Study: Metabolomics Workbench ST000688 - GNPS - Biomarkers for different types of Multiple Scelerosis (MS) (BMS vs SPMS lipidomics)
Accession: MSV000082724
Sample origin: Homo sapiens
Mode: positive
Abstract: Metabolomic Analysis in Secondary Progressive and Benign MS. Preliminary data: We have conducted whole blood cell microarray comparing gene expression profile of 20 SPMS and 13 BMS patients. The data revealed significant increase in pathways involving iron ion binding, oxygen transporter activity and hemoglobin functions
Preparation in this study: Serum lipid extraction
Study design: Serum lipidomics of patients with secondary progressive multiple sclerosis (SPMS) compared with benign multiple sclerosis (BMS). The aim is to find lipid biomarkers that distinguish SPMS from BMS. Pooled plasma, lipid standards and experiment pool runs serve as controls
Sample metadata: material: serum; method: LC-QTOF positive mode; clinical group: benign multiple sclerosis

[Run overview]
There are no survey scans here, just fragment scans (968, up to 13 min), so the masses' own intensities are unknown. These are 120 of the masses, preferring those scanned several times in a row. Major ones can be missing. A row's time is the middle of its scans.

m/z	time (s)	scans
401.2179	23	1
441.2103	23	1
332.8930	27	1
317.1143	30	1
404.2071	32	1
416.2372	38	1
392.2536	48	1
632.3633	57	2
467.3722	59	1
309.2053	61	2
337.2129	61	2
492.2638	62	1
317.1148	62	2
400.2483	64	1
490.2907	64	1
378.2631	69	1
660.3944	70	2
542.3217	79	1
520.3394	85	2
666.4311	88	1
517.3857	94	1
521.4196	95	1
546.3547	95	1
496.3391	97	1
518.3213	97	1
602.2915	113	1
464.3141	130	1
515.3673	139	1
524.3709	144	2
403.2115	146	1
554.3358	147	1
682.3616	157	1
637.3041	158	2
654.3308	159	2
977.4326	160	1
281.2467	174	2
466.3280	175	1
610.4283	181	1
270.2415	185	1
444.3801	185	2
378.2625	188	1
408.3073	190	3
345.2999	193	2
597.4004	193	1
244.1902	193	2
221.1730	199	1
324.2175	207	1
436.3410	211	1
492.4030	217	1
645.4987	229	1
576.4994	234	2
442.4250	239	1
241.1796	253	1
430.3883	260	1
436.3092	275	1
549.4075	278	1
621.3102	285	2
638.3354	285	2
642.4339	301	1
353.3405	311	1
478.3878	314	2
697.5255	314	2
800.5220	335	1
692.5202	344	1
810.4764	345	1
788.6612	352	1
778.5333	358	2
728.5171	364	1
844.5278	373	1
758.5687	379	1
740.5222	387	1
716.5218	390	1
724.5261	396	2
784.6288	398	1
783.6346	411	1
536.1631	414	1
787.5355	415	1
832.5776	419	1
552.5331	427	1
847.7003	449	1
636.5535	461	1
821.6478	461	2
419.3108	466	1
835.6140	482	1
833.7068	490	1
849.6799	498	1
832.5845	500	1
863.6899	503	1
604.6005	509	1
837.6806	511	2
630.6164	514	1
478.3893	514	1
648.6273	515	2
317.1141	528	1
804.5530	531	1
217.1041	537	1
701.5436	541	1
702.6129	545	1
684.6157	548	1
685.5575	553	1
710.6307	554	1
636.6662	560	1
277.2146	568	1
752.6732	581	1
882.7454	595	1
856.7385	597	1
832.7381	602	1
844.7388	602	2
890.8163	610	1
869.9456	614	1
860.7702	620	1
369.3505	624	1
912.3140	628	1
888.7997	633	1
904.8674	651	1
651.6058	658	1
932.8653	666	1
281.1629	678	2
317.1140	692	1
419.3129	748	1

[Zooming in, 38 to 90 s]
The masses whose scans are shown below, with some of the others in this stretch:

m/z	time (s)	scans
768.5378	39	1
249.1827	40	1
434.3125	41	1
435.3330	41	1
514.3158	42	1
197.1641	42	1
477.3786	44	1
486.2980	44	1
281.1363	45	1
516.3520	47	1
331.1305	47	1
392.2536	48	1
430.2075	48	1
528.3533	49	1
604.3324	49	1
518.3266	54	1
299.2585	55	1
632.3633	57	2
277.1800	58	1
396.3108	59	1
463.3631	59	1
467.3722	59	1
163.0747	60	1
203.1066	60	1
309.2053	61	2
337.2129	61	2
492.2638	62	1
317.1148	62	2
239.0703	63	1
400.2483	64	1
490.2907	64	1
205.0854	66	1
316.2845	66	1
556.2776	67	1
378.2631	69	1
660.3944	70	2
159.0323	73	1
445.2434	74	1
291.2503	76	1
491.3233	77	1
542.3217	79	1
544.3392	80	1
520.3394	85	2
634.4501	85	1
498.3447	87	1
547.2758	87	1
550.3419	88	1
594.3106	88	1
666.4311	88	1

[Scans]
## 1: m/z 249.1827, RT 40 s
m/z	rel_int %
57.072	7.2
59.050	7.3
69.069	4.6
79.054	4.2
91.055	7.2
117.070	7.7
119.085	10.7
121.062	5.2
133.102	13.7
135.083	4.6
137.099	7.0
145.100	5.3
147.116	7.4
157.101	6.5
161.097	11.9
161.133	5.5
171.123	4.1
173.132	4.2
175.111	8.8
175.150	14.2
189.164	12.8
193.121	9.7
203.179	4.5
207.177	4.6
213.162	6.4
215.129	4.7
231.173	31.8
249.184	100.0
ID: Best ion formula, uncertain: C16H25O2+. This scan alone may not settle the call. (p = 0.85).
Annotated peaks: 249.184 C16H25O2+ precursor | 231.173 C16H23O+ (loss of H2O) | 203.179 C15H23+ (loss of CH2O2) | 193.121 C12H17O2+ (loss of C4H8) | 189.164 C14H21+ (loss of C2H4O2) | 175.111 C12H15O+ (loss of C4H10O) | 173.132 C13H17+ (loss of C3H8O2) | 161.133 C12H17+ (loss of C4H8O2) | 161.097 C11H13O+ (loss of C5H12O) | 147.116 C11H15+ | 145.100 C11H13+ | 133.102 C10H13+ | 119.085 C9H11+ | 117.070 C9H9+ | 91.055 C7H7+ | 79.054 C6H7+ | 69.069 C5H9+

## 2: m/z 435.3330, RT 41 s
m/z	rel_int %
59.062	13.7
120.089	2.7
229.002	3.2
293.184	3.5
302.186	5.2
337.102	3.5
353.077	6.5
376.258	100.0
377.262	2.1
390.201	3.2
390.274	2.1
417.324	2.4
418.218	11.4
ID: Precursor loses C3H9N to 376.258. Formula candidates: C24H43N4O3+ 0.48. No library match.

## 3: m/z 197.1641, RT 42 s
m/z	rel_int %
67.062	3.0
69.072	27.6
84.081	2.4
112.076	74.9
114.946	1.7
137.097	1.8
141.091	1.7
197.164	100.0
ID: Best ion formula, uncertain: C11H21N2O+. The call may need more than this one scan. (p = 0.84).
Annotated peaks: 197.164 C11H21N2O+ precursor | 112.076 C6H10NO+ (loss of C5H11N)
Candidates for C11H20N2O [M+H]+, with the chance of each: di(piperidin-1-yl)methanone, O=C(N1CCCCC1)N1CCCCC1 53% | other 47%

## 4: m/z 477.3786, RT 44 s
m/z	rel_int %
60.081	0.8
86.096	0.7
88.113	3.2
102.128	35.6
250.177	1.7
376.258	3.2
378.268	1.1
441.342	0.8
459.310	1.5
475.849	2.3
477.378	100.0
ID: By mass alone: 102.128 C6H16N+. Formula candidates: C27H49N4O3+ 0.16. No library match.

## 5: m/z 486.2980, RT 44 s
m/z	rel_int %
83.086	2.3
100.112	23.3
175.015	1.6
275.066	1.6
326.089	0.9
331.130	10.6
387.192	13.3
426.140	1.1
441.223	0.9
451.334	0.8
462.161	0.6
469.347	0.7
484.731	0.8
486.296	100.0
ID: By mass alone: 100.112 C6H14N+, 83.086 C6H11+. Formula candidates: C25H45NO6P+ 0.40. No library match.

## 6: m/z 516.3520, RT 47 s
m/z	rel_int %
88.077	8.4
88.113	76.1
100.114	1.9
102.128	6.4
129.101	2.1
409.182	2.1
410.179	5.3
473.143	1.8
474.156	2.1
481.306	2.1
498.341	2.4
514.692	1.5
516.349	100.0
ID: Formula candidates: C27H50NO8+ 0.78. Top candidate: [M+H]+ of C27H49NO8. Under C27H50NO8+: fragment formulas: 102.128 C6H16N+, 88.113 C5H14N+. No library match.

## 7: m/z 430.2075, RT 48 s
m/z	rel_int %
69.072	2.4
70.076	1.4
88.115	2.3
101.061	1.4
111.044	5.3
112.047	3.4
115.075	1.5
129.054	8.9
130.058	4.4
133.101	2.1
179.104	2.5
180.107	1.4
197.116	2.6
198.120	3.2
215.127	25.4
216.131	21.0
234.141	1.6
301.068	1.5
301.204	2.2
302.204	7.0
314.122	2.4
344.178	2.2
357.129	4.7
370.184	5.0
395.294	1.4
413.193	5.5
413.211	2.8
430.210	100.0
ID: By mass alone: 133.101 C10H13+, 111.044 C6H7O2+. No formula scored well. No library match.

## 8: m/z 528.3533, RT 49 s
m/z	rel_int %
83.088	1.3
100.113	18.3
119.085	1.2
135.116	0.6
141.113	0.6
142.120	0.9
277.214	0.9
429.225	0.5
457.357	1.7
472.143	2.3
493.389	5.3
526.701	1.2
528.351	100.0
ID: By mass alone: 119.085 C9H11+, 100.113 C6H14N+. No formula scored well. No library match.

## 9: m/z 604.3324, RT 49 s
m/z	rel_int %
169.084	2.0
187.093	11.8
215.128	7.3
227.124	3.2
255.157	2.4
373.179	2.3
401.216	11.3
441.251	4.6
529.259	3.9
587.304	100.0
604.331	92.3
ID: Precursor loses NH3 to 587.304. No formula scored well. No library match.

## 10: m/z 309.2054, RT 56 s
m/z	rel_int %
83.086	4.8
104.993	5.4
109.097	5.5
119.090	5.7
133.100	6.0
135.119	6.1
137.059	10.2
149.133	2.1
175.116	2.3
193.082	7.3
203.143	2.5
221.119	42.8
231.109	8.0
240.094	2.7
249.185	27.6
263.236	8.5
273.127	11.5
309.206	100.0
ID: Best ion formula, uncertain: C18H29O4+.

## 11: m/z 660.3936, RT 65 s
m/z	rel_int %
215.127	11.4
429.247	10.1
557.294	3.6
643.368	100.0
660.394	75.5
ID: Tentatively CC1(C)COC(=O)CCCCC(=O)OCC(C)(C)COC(=O)CCCCC(=O)OCC(C)(C)COC(=O)CCCCC(=O)OC1 (C33H54O12, [M+NH4]+). (p = 0.55).
Annotated peaks: 660.394 C33H58NO12+ precursor | 643.368 C33H55O12+ (loss of NH3) | 429.247 C22H37O8+ | 215.127 C11H19O4+
Candidates for C33H54O12 [M+NH4]+, with the chance of each: CC1(C)COC(=O)CCCCC(=O)OCC(C)(C)COC(=O)CCCCC(=O)OCC(C)(C)COC(=O)CCCCC(=O)OC1 55% | CC1CCOC(=O)CCCCC(=O)OCC(C)(C)COC(=O)CCCCC(=O)OCC(C)(C)COC(=O)CCCCC(=O)OC1 (in silico) 3% | other 42%

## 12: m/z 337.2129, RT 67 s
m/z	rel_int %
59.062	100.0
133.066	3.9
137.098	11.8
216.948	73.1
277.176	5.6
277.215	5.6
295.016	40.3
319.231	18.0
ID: Best ion formula, uncertain: C18H34KO3+. This ion alone may not settle the call.

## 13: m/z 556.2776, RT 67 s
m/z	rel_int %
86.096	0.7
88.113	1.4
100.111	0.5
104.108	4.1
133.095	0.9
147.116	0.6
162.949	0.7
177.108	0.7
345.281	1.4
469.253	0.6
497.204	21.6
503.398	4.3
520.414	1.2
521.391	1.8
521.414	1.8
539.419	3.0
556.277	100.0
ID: Precursor loses C3H9N to 497.204. By mass alone: 88.113 C5H14N+. No formula scored well. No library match.

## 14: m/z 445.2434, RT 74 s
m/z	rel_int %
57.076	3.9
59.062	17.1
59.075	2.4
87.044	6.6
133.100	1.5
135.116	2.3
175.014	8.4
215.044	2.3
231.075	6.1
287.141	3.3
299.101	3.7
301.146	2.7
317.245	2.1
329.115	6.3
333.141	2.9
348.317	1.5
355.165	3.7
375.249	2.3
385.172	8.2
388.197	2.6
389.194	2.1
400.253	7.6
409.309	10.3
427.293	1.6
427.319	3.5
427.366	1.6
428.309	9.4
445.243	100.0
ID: By mass alone: 135.116 C10H15+, 87.044 C4H7O2+. No formula scored well. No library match.

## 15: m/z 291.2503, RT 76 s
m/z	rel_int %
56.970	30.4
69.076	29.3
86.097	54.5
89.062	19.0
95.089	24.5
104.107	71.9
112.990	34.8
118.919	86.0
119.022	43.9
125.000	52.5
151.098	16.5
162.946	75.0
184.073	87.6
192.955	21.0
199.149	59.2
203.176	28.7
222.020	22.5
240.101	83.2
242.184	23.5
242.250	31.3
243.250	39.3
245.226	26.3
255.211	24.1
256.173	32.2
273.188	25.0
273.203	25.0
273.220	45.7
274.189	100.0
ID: By mass alone: 86.097 C5H12N+. No formula scored well. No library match.

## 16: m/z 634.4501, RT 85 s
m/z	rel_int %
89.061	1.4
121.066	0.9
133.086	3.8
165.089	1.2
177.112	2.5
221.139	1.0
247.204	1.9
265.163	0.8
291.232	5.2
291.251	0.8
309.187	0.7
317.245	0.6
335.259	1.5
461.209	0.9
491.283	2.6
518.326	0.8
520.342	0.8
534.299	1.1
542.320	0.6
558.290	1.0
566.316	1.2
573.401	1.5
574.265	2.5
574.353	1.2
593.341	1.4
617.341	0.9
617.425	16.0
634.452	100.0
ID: Tentatively Nonoxynol-9, CCCCCCCCCc1ccc(OCCOCCOCCOCCOCCOCCOCCOCCOCCO)cc1 (C33H60O10, [M+NH4]+). (p = 0.63).
Annotated peaks: 634.452 C33H64NO10+ precursor | 617.425 C33H61O10+ (loss of NH3) | 573.401 C31H57O9+ (loss of C2H7NO) | 491.283 C24H43O10+ | 335.259 C21H35O3+ | 309.187 C21H25O2+ | 291.251 C16H35O4+ | 291.232 C19H31O2+ | 265.163 C12H25O6+ | 247.204 C17H27O+ | 221.139 C10H21O5+ | 177.112 C8H17O4+ | 133.086 C6H13O3+ | 121.066 C8H9O+
Candidates for C33H60O10 [M+NH4]+, with the chance of each: Nonoxynol-9, CCCCCCCCCc1ccc(OCCOCCOCCOCCOCCOCCOCCOCCOCCO)cc1 63% | CCCCCCC(C)(C)c1ccc(OCCOCCOCCOCCOCCOCCOCCOCCOCCO)cc1 7% | CCC(C)CCC(CC)c1ccc(OCCOCCOCCOCCOCCOCCOCCOCCOCCO)cc1 6% | CCC(C)CC(C)(CC)c1ccc(OCCOCCOCCOCCOCCOCCOCCOCCOCCO)cc1 4% | other 20%

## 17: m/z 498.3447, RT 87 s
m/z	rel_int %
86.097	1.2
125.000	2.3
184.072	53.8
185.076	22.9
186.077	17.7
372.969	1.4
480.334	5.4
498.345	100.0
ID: Best ion formula, uncertain: C24H51NO7P+. The selected precursor is its M+2 isotope peak. (p = 0.71)

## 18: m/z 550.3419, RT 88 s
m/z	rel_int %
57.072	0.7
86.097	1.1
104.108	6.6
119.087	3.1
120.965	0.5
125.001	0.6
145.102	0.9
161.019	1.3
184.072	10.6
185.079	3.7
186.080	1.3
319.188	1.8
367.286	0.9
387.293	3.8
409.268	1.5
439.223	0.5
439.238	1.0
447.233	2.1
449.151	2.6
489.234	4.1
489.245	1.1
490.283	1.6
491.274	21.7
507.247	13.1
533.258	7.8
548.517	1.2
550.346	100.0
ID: By mass alone: 104.108 C5H14NO+, 86.097 C5H12N+. Possible markers: 104.108 (choline). No formula scored well. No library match.

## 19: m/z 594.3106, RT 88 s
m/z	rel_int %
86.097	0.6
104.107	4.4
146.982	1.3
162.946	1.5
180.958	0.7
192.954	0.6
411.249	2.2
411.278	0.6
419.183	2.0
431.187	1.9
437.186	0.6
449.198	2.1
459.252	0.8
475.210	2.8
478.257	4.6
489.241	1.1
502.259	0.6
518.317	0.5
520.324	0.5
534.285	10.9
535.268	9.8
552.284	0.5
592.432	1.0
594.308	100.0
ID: By mass alone: 104.107 C5H14NO+, 86.097 C5H12N+. Possible markers: 104.107 (choline). No formula scored well. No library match.

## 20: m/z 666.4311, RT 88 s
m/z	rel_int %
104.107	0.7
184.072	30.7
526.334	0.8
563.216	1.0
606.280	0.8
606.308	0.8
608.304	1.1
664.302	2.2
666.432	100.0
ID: Likely the lipid PC 25:1;O2 (C33H64NO10P, [M+H]+). (p = 0.80).
Annotated peaks: 666.432 C33H65NO10P+ precursor | 184.072 C5H15NO4P+

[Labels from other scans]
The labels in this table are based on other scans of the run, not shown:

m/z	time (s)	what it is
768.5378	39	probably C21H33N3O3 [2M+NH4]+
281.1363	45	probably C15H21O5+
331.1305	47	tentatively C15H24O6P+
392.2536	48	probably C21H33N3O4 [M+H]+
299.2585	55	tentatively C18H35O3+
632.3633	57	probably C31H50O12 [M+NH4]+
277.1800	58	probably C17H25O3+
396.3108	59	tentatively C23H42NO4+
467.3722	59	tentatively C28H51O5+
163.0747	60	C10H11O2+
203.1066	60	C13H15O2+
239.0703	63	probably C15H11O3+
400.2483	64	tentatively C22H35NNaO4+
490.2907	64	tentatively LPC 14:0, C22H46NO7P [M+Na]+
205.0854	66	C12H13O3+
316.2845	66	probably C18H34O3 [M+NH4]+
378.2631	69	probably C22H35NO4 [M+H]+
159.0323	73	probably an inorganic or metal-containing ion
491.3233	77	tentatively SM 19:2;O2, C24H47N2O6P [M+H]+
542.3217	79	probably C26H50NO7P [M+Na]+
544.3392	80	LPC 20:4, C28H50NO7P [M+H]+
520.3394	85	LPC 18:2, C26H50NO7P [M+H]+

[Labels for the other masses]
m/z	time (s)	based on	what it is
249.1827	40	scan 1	tentatively C16H25O2+
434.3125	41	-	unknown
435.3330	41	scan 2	unknown
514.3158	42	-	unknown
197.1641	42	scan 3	tentatively C11H21N2O+
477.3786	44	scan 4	unknown
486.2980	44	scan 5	unknown
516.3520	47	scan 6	unknown
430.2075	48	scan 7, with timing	probably [M+K]+ of the molecule that gives 392.2536 (C21H33N3O4)
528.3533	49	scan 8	unknown
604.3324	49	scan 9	unknown
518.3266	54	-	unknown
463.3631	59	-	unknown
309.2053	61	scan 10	tentatively C18H29O4+
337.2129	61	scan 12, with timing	probably [M+K]+ of the molecule that gives 316.2845 (C18H34O3)
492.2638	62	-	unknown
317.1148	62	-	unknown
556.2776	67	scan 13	unknown
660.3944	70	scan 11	tentatively CC1(C)COC(=O)CCCCC(=O)OCC(C)(C)COC(=O)CCCCC(=O)OCC(C)(C)COC(=O)CCCCC(=O)OC1, C33H54O12 [M+NH4]+, usually a lab contaminant
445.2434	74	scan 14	unknown
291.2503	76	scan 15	unknown
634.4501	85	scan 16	tentatively Nonoxynol-9, C33H60O10 [M+NH4]+, usually a lab contaminant
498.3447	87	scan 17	perhaps an isotope peak of C24H51NO7P+
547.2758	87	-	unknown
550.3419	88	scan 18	unknown
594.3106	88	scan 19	unknown
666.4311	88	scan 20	likely PC 25:1;O2, C33H64NO10P [M+H]+

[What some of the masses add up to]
- At 48 s, 2 masses probably come from one molecule, C21H33N3O4: 392.2536 [M+H]+ and 430.2075 [M+K]+.
- At 66 s, 2 masses probably come from one molecule, C18H34O3: 316.2845 [M+NH4]+ and 337.2129 [M+K]+.